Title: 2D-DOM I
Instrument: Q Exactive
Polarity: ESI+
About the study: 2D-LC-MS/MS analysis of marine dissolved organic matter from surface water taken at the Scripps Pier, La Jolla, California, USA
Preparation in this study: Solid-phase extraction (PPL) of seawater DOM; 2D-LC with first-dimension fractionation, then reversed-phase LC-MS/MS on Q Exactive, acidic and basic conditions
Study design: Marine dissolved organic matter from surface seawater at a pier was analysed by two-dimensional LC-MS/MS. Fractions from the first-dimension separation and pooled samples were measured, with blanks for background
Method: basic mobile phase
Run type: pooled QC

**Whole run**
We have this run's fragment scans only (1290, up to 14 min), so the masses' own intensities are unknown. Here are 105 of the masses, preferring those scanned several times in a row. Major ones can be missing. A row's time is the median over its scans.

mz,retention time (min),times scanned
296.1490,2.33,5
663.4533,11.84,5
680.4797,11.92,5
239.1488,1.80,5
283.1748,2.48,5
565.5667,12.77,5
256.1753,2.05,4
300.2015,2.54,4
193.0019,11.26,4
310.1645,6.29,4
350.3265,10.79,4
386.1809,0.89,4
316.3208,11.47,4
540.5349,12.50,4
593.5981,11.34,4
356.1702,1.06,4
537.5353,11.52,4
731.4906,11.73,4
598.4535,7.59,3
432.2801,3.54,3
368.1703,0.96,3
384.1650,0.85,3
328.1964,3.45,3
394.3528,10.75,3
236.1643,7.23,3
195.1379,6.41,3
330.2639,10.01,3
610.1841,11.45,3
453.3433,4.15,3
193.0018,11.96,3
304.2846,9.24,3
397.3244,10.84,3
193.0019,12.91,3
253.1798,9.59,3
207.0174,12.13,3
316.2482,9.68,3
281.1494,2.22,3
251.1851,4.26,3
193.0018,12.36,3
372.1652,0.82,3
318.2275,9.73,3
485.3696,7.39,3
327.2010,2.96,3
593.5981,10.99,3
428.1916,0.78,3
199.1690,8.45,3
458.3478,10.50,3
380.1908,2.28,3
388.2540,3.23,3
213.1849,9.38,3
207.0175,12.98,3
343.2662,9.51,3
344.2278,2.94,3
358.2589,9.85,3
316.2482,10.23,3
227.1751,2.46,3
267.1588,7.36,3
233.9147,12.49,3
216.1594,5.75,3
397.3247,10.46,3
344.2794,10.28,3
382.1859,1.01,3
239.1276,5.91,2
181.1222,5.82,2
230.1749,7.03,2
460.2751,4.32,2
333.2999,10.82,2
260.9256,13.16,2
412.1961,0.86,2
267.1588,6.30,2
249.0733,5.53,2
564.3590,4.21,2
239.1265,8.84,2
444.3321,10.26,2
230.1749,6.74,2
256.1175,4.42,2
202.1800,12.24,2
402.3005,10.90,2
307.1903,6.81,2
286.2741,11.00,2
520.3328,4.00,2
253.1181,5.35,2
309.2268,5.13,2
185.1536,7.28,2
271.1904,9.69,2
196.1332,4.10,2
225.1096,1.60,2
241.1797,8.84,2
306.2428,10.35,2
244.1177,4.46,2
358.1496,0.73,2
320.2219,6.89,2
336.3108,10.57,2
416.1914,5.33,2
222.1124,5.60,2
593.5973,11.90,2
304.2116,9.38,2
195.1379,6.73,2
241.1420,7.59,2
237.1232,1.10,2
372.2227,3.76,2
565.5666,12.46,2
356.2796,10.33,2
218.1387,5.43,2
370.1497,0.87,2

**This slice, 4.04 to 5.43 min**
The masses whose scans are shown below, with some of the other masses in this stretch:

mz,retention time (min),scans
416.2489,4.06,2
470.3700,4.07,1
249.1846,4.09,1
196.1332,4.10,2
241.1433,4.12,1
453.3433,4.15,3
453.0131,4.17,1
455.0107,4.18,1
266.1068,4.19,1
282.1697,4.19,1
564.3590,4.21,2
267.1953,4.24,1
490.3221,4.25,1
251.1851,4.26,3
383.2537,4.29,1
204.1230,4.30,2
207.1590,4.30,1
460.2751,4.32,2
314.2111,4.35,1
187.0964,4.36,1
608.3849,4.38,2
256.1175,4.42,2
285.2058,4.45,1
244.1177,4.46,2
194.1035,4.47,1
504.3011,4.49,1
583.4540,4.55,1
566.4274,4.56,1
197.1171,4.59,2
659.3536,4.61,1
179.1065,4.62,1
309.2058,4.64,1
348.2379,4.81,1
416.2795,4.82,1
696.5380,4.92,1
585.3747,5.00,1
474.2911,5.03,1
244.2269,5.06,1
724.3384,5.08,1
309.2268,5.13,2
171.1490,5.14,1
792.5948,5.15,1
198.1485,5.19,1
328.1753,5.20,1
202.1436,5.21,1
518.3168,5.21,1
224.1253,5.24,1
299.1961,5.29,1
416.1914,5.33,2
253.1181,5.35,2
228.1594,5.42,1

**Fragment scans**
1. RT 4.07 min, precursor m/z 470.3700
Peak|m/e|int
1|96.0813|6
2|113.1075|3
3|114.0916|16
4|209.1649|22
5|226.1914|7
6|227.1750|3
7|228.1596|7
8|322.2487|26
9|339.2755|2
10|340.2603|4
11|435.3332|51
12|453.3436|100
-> Tentatively O=C1CCCCCNC(=O)CCCCCNC(=O)CCCCCNC(=O)CCCCCN1 (C24H44N4O4, [M+NH4]+). Confidence 0.63.
Fragment ions: 96.0813 = C6H10N+; 114.0916 = C6H12NO+; 209.1649 = C12H21N2O+; 226.1914 = C12H24N3O+; 228.1596 = C12H22NO3+; 322.2487 = C18H32N3O2+; 435.3332 = C24H43N4O3+ loss of H2O + NH3; 453.3436 = C24H45N4O4+ loss of NH3
Ranked candidates for C24H44N4O4 [M+NH4]+: O=C1CCCCCNC(=O)CCCCCNC(=O)CCCCCNC(=O)CCCCCN1 (63%); none of these (37%)

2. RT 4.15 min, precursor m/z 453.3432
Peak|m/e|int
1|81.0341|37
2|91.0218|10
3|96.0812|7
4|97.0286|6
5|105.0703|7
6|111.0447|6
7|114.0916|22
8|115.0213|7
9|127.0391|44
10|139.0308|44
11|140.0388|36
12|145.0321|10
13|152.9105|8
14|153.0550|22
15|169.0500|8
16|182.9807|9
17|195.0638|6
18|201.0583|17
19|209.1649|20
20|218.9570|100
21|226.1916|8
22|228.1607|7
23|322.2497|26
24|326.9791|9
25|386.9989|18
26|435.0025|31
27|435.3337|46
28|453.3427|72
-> Comes out with scan 1, and together they fit one molecule, C24H44N4O4, as [M+NH4]+ there and [M+H]+ here. That would make the ion C24H45N4O4+.

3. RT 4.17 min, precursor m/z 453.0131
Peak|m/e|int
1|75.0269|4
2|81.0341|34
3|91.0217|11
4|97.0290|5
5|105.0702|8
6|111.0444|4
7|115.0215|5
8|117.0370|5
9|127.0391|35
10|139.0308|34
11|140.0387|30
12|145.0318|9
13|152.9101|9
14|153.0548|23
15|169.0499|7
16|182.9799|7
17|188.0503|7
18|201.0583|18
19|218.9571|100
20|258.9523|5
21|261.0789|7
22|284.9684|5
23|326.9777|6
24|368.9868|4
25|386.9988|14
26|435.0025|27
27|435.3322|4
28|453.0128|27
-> Precursor loses H2O to 435.0025. By mass alone: 169.0499 C8H9O4+, 153.0548 C8H9O3+, 127.0391 C6H7O3+, 105.0702 C8H9+, 97.0290 C5H5O2+, 81.0341 C5H5O+. No confident formula. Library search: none.

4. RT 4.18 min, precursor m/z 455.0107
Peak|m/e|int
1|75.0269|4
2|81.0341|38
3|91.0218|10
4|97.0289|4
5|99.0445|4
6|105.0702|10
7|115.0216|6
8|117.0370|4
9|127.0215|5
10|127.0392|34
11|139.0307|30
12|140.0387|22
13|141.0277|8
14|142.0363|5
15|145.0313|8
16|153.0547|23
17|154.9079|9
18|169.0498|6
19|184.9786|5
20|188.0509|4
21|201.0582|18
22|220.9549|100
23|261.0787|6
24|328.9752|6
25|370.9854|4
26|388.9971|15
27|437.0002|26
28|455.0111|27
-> Precursor loses H2O to 437.0002. By mass alone: 169.0498 C8H9O4+, 153.0547 C8H9O3+, 127.0392 C6H7O3+, 105.0702 C8H9+, 81.0341 C5H5O+. No confident formula. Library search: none.

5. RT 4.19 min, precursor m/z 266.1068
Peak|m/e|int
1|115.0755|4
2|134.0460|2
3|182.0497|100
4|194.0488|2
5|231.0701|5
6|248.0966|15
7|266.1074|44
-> [M+H]+ of C11H15N5OS, probably CSc1nc(NCC=C(C)CO)c2[nH]cnc2n1. Confidence 0.80. Class: Imidazopyrimidines.
Fragment ions: 182.0497 = C6H8N5S+ loss of C5H8O; 231.0701 = C11H11N4S+ loss of H2O + NH3; 248.0966 = C11H14N5S+ loss of H2O; 266.1074 = C11H16N5OS+ precursor
Ranked candidates for C11H15N5OS [M+H]+: CSc1nc(NCC=C(C)CO)c2[nH]cnc2n1 (80%); none of these (20%)

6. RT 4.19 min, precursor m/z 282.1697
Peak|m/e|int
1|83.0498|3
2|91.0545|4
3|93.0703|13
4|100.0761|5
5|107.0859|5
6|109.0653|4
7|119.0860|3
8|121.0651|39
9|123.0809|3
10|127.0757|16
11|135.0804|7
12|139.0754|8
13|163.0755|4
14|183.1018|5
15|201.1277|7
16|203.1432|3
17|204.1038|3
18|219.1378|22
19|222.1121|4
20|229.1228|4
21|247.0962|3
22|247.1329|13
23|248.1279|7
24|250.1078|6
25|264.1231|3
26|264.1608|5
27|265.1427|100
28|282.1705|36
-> Ion C15H24NO4+, likely [M+NH4]+ of C15H20O4; structure open. Confidence 0.93.
Fragment ions: 93.0703 = C7H9+; 107.0859 = C8H11+; 121.0651 = C8H9O+; 127.0757 = C7H11O2+; 135.0804 = C9H11O+; 139.0754 = C8H11O2+; 163.0755 = C10H11O2+; 183.1018 = C10H15O3+ loss of C5H9NO; 201.1277 = C14H17O+; 219.1378 = C14H19O2+ loss of CH5NO2; 229.1228 = C15H17O2+ loss of 2 H2O + NH3; 247.1329 = C15H19O3+ loss of H2O + NH3; 248.1279 = C14H18NO3+; 264.1608 = C15H22NO3+ loss of H2O; 282.1705 = C15H24NO4+ precursor

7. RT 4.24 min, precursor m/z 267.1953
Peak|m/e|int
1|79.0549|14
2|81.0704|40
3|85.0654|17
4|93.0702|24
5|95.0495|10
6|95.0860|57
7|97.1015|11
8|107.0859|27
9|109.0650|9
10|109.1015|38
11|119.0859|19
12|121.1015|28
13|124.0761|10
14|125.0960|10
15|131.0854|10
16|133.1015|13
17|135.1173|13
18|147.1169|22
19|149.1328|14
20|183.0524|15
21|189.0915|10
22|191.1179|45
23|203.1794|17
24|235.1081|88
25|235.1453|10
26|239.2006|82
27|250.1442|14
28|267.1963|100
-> Composition C16H27O3+; not identified further. Confidence 0.99.
Fragment ions: 79.0549 = C6H7+; 81.0704 = C6H9+; 85.0654 = C5H9O+; 93.0702 = C7H9+; 95.0495 = C6H7O+; 95.0860 = C7H11+; 97.1015 = C7H13+; 107.0859 = C8H11+; 109.0650 = C7H9O+; 109.1015 = C8H13+; 119.0859 = C9H11+; 121.1015 = C9H13+; 125.0960 = C8H13O+; 131.0854 = C10H11+; 133.1015 = C10H13+; 135.1173 = C10H15+; 147.1169 = C11H15+; 149.1328 = C11H17+; 203.1794 = C15H23+ loss of CH2O2 + H2O; 239.2006 = C15H27O2+ loss of CO; 267.1963 = C16H27O3+ precursor

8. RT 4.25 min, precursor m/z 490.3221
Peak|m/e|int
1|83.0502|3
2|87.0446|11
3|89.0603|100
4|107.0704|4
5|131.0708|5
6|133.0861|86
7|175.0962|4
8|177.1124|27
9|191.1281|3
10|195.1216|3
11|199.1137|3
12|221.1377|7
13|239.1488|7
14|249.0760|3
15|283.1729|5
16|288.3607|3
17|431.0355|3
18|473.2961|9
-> Tentatively COCCOCCOCCOCCOCCOCCOCCOCCOCCOCCO (C21H44O11, [M+NH4]+). Confidence 0.69. Class: Organooxygen compounds.
Fragment ions: 87.0446 = C4H7O2+; 89.0603 = C4H9O2+; 131.0708 = C6H11O3+; 133.0861 = C6H13O3+; 177.1124 = C8H17O4+; 239.1488 = C10H23O6+; 473.2961 = C21H45O11+ loss of NH3
Ranked candidates for C21H44O11 [M+NH4]+: COCCOCCOCCOCCOCCOCCOCCOCCOCCOCCO (69%); none of these (31%)

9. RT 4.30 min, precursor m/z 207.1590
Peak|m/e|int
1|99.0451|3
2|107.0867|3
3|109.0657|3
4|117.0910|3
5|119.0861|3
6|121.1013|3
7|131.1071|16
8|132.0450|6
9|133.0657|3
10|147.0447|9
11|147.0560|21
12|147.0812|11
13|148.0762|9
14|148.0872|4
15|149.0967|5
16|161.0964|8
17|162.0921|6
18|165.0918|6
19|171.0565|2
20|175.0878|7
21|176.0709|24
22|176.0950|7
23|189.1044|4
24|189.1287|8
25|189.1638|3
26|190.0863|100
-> Ion formula probably C10H23O4+. Some main peaks are unassigned, so the spectrum may be mixed.

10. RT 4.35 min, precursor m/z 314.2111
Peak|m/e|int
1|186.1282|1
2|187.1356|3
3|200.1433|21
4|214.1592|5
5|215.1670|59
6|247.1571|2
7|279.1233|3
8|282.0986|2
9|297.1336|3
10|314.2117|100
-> Ion C20H28NO2+, likely [M+H]+ of C20H27NO2; structure open. Confidence 0.72.
Fragment ions: 200.1433 = C14H18N+; 214.1592 = C15H20N+; 215.1670 = C15H21N+•; 314.2117 = C20H28NO2+ precursor

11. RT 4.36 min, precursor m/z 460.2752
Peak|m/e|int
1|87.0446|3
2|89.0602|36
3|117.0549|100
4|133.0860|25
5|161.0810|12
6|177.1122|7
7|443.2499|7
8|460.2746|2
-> [M+NH4]+ of C19H38O11, probably COC(=O)COCCOCCOCCOCCOCCOCCOCCOCCO. Confidence 0.74.
Fragment ions: 89.0602 = C4H9O2+; 117.0549 = C5H9O3+; 133.0860 = C6H13O3+; 161.0810 = C7H13O4+; 177.1122 = C8H17O4+; 443.2499 = C19H39O11+ loss of NH3; 460.2746 = C19H42NO11+ precursor
Ranked candidates for C19H38O11 [M+NH4]+: COC(=O)COCCOCCOCCOCCOCCOCCOCCOCCO (74%); O=C(O)CCOCCOCCOCCOCCOCCOCCOCCOCCO (5%); none of these (21%)

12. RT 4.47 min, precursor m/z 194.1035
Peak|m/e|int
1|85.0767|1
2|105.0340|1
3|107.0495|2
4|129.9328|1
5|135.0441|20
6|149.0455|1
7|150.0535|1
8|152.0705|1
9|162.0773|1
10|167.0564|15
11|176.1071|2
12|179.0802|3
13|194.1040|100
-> Likely siloxane background ion. Confidence 0.95.

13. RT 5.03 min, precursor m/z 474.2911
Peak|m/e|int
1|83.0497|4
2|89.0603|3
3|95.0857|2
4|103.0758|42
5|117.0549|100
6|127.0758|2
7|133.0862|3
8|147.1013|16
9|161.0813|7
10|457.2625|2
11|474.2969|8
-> Tentatively COCCOCCOCCOCCOCCOCCOCCOCCOCC(=O)OC (C20H40O11, [M+NH4]+). Confidence 0.68.
Fragment ions: 103.0758 = C5H11O2+; 117.0549 = C5H9O3+; 147.1013 = C7H15O3+; 161.0813 = C7H13O4+; 474.2969 = C20H44NO11+ precursor
Ranked candidates for C20H40O11 [M+NH4]+: COCCOCCOCCOCCOCCOCCOCCOCCOCC(=O)OC (68%); COCCOCCOCCOCCOCCOCCOCCOCCOCCC(=O)O (5%); none of these (27%)

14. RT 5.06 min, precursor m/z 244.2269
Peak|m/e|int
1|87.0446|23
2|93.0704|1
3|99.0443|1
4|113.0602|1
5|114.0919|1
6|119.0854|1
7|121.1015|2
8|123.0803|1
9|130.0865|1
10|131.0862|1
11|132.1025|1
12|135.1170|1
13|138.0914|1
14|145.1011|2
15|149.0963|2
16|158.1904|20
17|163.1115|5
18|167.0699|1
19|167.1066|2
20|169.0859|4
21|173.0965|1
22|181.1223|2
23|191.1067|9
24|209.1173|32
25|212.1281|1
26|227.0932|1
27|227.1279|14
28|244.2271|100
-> Composition C14H30NO2+; not identified further.

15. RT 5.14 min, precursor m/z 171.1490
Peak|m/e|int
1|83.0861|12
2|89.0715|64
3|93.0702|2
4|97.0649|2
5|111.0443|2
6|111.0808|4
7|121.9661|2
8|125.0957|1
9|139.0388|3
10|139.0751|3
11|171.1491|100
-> Ion C9H19N2O+, likely [M+H]+ of C9H18N2O; structure open. Confidence 0.90.
Fragment ions: 83.0861 = C6H11+ loss of C3H8N2O; 89.0715 = C3H9N2O+ loss of C6H10; 111.0808 = C7H11O+ loss of C2H8N2; 171.1491 = C9H19N2O+ precursor
Ranked candidates for C9H18N2O [M+H]+: 3-Cyclohexyl-1,1-dimethylurea, CN(C)C(=O)NC1CCCCC1 (25%); 1-Cyclohexyl-3-ethylurea, CCNC(=O)NC1CCCCC1 (5%); none of these (70%)

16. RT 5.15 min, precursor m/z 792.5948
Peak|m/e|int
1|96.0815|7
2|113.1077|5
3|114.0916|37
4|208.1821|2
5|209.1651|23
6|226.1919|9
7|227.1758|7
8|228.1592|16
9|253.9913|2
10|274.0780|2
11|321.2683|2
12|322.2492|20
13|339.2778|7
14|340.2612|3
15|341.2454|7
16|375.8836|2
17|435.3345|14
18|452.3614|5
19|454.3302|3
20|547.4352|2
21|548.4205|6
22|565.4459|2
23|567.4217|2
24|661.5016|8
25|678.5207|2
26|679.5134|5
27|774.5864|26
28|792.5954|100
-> Precursor loses H2O to 774.5864. By mass alone: 114.0916 C6H12NO+, 113.1077 C6H13N2+, 96.0815 C6H10N+. No confident formula. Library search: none.

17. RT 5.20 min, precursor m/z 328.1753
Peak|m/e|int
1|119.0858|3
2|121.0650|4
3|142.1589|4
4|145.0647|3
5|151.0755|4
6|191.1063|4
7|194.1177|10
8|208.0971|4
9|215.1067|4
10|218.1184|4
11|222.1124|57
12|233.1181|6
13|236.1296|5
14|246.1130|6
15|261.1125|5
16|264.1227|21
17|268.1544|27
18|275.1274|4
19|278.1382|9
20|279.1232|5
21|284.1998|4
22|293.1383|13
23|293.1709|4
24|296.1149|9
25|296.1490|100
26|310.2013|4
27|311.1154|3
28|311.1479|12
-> Ion C16H26NO6+, likely [M+H]+ of C16H25NO6; structure open. Confidence 0.88.
Fragment ions: 191.1063 = C12H15O2+; 194.1177 = C11H16NO2+; 218.1184 = C13H16NO2+; 222.1124 = C12H16NO3+; 233.1181 = C14H17O3+; 236.1296 = C13H18NO3+ loss of C3H8O3; 246.1130 = C14H16NO3+; 261.1125 = C15H17O4+; 264.1227 = C14H18NO4+; 268.1544 = C14H22NO4+ loss of C2H4O2; 279.1232 = C15H19O5+; 293.1383 = C16H21O5+ loss of H2O + NH3; 296.1490 = C15H22NO5+ loss of CH4O

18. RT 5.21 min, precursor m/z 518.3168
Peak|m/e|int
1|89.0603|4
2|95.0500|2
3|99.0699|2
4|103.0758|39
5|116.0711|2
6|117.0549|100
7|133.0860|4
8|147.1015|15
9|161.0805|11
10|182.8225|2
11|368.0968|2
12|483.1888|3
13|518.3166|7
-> Tentatively COCCOCCOCCOCCOCCOCCOCCOCCOCCOCC(=O)OC (C22H44O12, [M+NH4]+). Confidence 0.64.
Fragment ions: 89.0603 = C4H9O2+; 103.0758 = C5H11O2+; 117.0549 = C5H9O3+; 147.1015 = C7H15O3+; 161.0805 = C7H13O4+; 518.3166 = C22H48NO12+ precursor
Ranked candidates for C22H44O12 [M+NH4]+: COCCOCCOCCOCCOCCOCCOCCOCCOCCOCC(=O)OC (64%); COCCOCCOCCOCCOCCOCCOCCOCCOCCOCCC(=O)O (14%); none of these (22%)

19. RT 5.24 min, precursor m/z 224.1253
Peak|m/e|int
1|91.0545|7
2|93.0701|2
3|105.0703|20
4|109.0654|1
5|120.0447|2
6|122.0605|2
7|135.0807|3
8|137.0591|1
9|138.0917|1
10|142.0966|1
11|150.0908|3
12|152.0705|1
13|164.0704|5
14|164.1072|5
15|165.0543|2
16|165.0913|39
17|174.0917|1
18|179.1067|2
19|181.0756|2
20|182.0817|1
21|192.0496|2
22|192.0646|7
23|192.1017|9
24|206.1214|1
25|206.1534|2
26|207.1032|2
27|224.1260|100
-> Ion C10H19NNaO3+, likely [M+Na]+ of C10H19NO3; structure open. Another ion of the same compound would help confirm this. Confidence 0.86.
Fragment ions: 91.0545 = C7H7+; 105.0703 = C8H9+; 122.0605 = C7H8NO+; 135.0807 = C9H11O+; 150.0908 = C9H12NO+; 164.1072 = C10H14NO+; 165.0913 = C10H13O2+; 224.1260 = C10H19NNaO3+ precursor

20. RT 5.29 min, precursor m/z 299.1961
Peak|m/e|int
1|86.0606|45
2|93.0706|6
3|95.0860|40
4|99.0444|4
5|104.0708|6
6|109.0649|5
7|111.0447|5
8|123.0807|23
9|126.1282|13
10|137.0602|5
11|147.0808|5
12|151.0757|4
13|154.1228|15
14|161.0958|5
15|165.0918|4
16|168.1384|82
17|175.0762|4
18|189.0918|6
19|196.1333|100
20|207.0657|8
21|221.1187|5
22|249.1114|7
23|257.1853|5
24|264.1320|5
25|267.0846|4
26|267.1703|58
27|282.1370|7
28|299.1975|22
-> Precursor loses CH4O to 267.1703. By mass alone: 168.1384 C10H18NO+, 154.1228 C9H16NO+, 126.1282 C8H16N+, 123.0807 C8H11O+, 111.0447 C6H7O2+, 109.0649 C7H9O+, 104.0708 C4H10NO2+, 95.0860 C7H11+, 93.0706 C7H9+, 86.0606 C4H8NO+. Candidate ion formulas, none certain: C15H27N2O4+, score 0.48. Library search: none.

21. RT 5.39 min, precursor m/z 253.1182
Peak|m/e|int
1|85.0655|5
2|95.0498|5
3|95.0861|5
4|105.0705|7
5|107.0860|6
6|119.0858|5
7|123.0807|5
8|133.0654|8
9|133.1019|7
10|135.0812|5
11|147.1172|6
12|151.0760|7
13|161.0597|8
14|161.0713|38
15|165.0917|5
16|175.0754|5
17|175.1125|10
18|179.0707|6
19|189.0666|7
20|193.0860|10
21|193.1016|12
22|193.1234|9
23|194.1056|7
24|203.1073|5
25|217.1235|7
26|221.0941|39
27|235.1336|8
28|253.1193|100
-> Ion C12H17N2O4+, likely [M+H]+ of C12H16N2O4; structure open. Confidence 0.93.
Fragment ions: 85.0655 = C5H9O+; 95.0498 = C6H7O+; 95.0861 = C7H11+; 105.0705 = C8H9+; 107.0860 = C8H11+; 119.0858 = C9H11+; 123.0807 = C8H11O+; 133.0654 = C9H9O+; 133.1019 = C10H13+; 135.0812 = C9H11O+; 147.1172 = C11H15+; 151.0760 = C9H11O2+; 161.0597 = C10H9O2+ loss of C2H8N2O2; 161.0713 = C9H9N2O+ loss of C3H8O3; 165.0917 = C10H13O2+ loss of C2H4N2O2; 175.0754 = C11H11O2+ loss of CH6N2O2; 179.0707 = C10H11O3+ loss of C2H6N2O; 189.0666 = C10H9N2O2+; 193.0860 = C11H13O3+ loss of CH4N2O; 194.1056 = C10H14N2O2+•; 253.1193 = C12H17N2O4+ precursor

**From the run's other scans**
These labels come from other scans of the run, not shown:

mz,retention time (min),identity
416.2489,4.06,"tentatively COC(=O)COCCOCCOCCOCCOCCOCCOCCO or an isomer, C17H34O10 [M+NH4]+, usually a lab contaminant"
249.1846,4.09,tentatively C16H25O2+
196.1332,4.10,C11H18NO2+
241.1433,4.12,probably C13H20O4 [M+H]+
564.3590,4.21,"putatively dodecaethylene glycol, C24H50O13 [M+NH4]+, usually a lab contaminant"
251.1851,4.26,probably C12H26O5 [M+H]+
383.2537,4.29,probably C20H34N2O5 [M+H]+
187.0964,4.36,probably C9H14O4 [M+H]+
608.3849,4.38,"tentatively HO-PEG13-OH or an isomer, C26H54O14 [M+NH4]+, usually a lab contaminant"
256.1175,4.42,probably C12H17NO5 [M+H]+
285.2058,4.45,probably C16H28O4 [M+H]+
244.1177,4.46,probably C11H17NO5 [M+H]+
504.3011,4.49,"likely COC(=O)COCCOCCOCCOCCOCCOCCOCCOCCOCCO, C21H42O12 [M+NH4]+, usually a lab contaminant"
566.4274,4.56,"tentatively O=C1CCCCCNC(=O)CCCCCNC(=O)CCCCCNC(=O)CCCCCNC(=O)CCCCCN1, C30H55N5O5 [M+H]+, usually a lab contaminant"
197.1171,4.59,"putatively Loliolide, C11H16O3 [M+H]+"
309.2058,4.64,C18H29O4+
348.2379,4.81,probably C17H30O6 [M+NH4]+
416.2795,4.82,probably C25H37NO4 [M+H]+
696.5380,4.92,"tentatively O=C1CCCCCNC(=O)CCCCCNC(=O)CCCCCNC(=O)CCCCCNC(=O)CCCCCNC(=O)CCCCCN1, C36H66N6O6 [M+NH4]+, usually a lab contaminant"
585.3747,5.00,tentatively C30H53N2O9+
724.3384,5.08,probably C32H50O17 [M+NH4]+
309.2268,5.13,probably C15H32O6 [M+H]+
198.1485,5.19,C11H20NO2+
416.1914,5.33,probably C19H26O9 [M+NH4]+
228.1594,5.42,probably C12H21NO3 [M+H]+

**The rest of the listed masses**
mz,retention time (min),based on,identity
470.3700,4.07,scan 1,"tentatively O=C1CCCCCNC(=O)CCCCCNC(=O)CCCCCNC(=O)CCCCCN1, C24H44N4O4 [M+NH4]+, usually a lab contaminant"
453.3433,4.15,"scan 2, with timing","probably [M+H]+ of the molecule that gives 470.3700 (tentatively O=C1CCCCCNC(=O)CCCCCNC(=O)CCCCCNC(=O)CCCCCN1), usually a lab contaminant"
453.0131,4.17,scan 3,unknown
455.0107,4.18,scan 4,unknown
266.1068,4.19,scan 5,"likely CSc1nc(NCC=C(C)CO)c2[nH]cnc2n1, C11H15N5OS [M+H]+"
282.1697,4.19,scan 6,probably C15H20O4 [M+NH4]+
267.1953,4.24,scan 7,C16H27O3+
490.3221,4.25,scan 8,"tentatively COCCOCCOCCOCCOCCOCCOCCOCCOCCOCCO, C21H44O11 [M+NH4]+, usually a lab contaminant"
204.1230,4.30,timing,probably [M+NH4]+ of the molecule that gives 187.0964 (C9H14O4)
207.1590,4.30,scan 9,tentatively C10H23O4+ (the spectrum may be mixed)
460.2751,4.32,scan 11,"likely COC(=O)COCCOCCOCCOCCOCCOCCOCCOCCO, C19H38O11 [M+NH4]+, usually a lab contaminant"
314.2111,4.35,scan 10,probably C20H27NO2 [M+H]+
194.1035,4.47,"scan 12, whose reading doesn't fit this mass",unknown
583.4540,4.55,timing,"probably [M+NH4]+ of the molecule that gives 566.4274 (C30H55N5O5), usually a lab contaminant"
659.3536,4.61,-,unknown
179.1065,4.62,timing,probably [M+H-H2O]+ of the molecule that gives 197.1171 (putatively Loliolide)
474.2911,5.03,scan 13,"tentatively COCCOCCOCCOCCOCCOCCOCCOCCOCC(=O)OC, C20H40O11 [M+NH4]+, usually a lab contaminant"
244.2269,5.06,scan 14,probably C14H30NO2+
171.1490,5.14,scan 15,probably C9H18N2O [M+H]+
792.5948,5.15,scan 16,unknown
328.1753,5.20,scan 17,probably C16H25NO6 [M+H]+
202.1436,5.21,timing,probably [M+H]+ of the molecule that gives 224.1253 (C10H19NO3)
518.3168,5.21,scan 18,"tentatively COCCOCCOCCOCCOCCOCCOCCOCCOCCOCC(=O)OC, C22H44O12 [M+NH4]+, usually a lab contaminant"
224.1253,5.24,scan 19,probably C10H19NO3 [M+Na]+
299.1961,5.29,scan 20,unknown
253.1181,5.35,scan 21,probably C12H16N2O4 [M+H]+

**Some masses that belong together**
- At 4.07 min, 2 masses probably come from one molecule, tentatively O=C1CCCCCNC(=O)CCCCCNC(=O)CCCCCNC(=O)CCCCCN1 (C24H44N4O4), usually a lab contaminant: 470.3700 [M+NH4]+ and 453.3433 [M+H]+.
- At 4.36 min, 2 masses probably come from one molecule, C9H14O4: 187.0964 [M+H]+ and 204.1230 [M+NH4]+.
- At 4.56 min, 2 masses probably come from one molecule, tentatively O=C1CCCCCNC(=O)CCCCCNC(=O)CCCCCNC(=O)CCCCCNC(=O)CCCCCN1 (C30H55N5O5), usually a lab contaminant: 566.4274 [M+H]+ and 583.4540 [M+NH4]+.
- At 4.59 min, 2 masses probably come from one molecule, putatively Loliolide (C11H16O3): 197.1171 [M+H]+ and 179.1065 [M+H-H2O]+.
- At 5.24 min, 2 masses probably come from one molecule, C10H19NO3: 224.1253 [M+Na]+ and 202.1436 [M+H]+.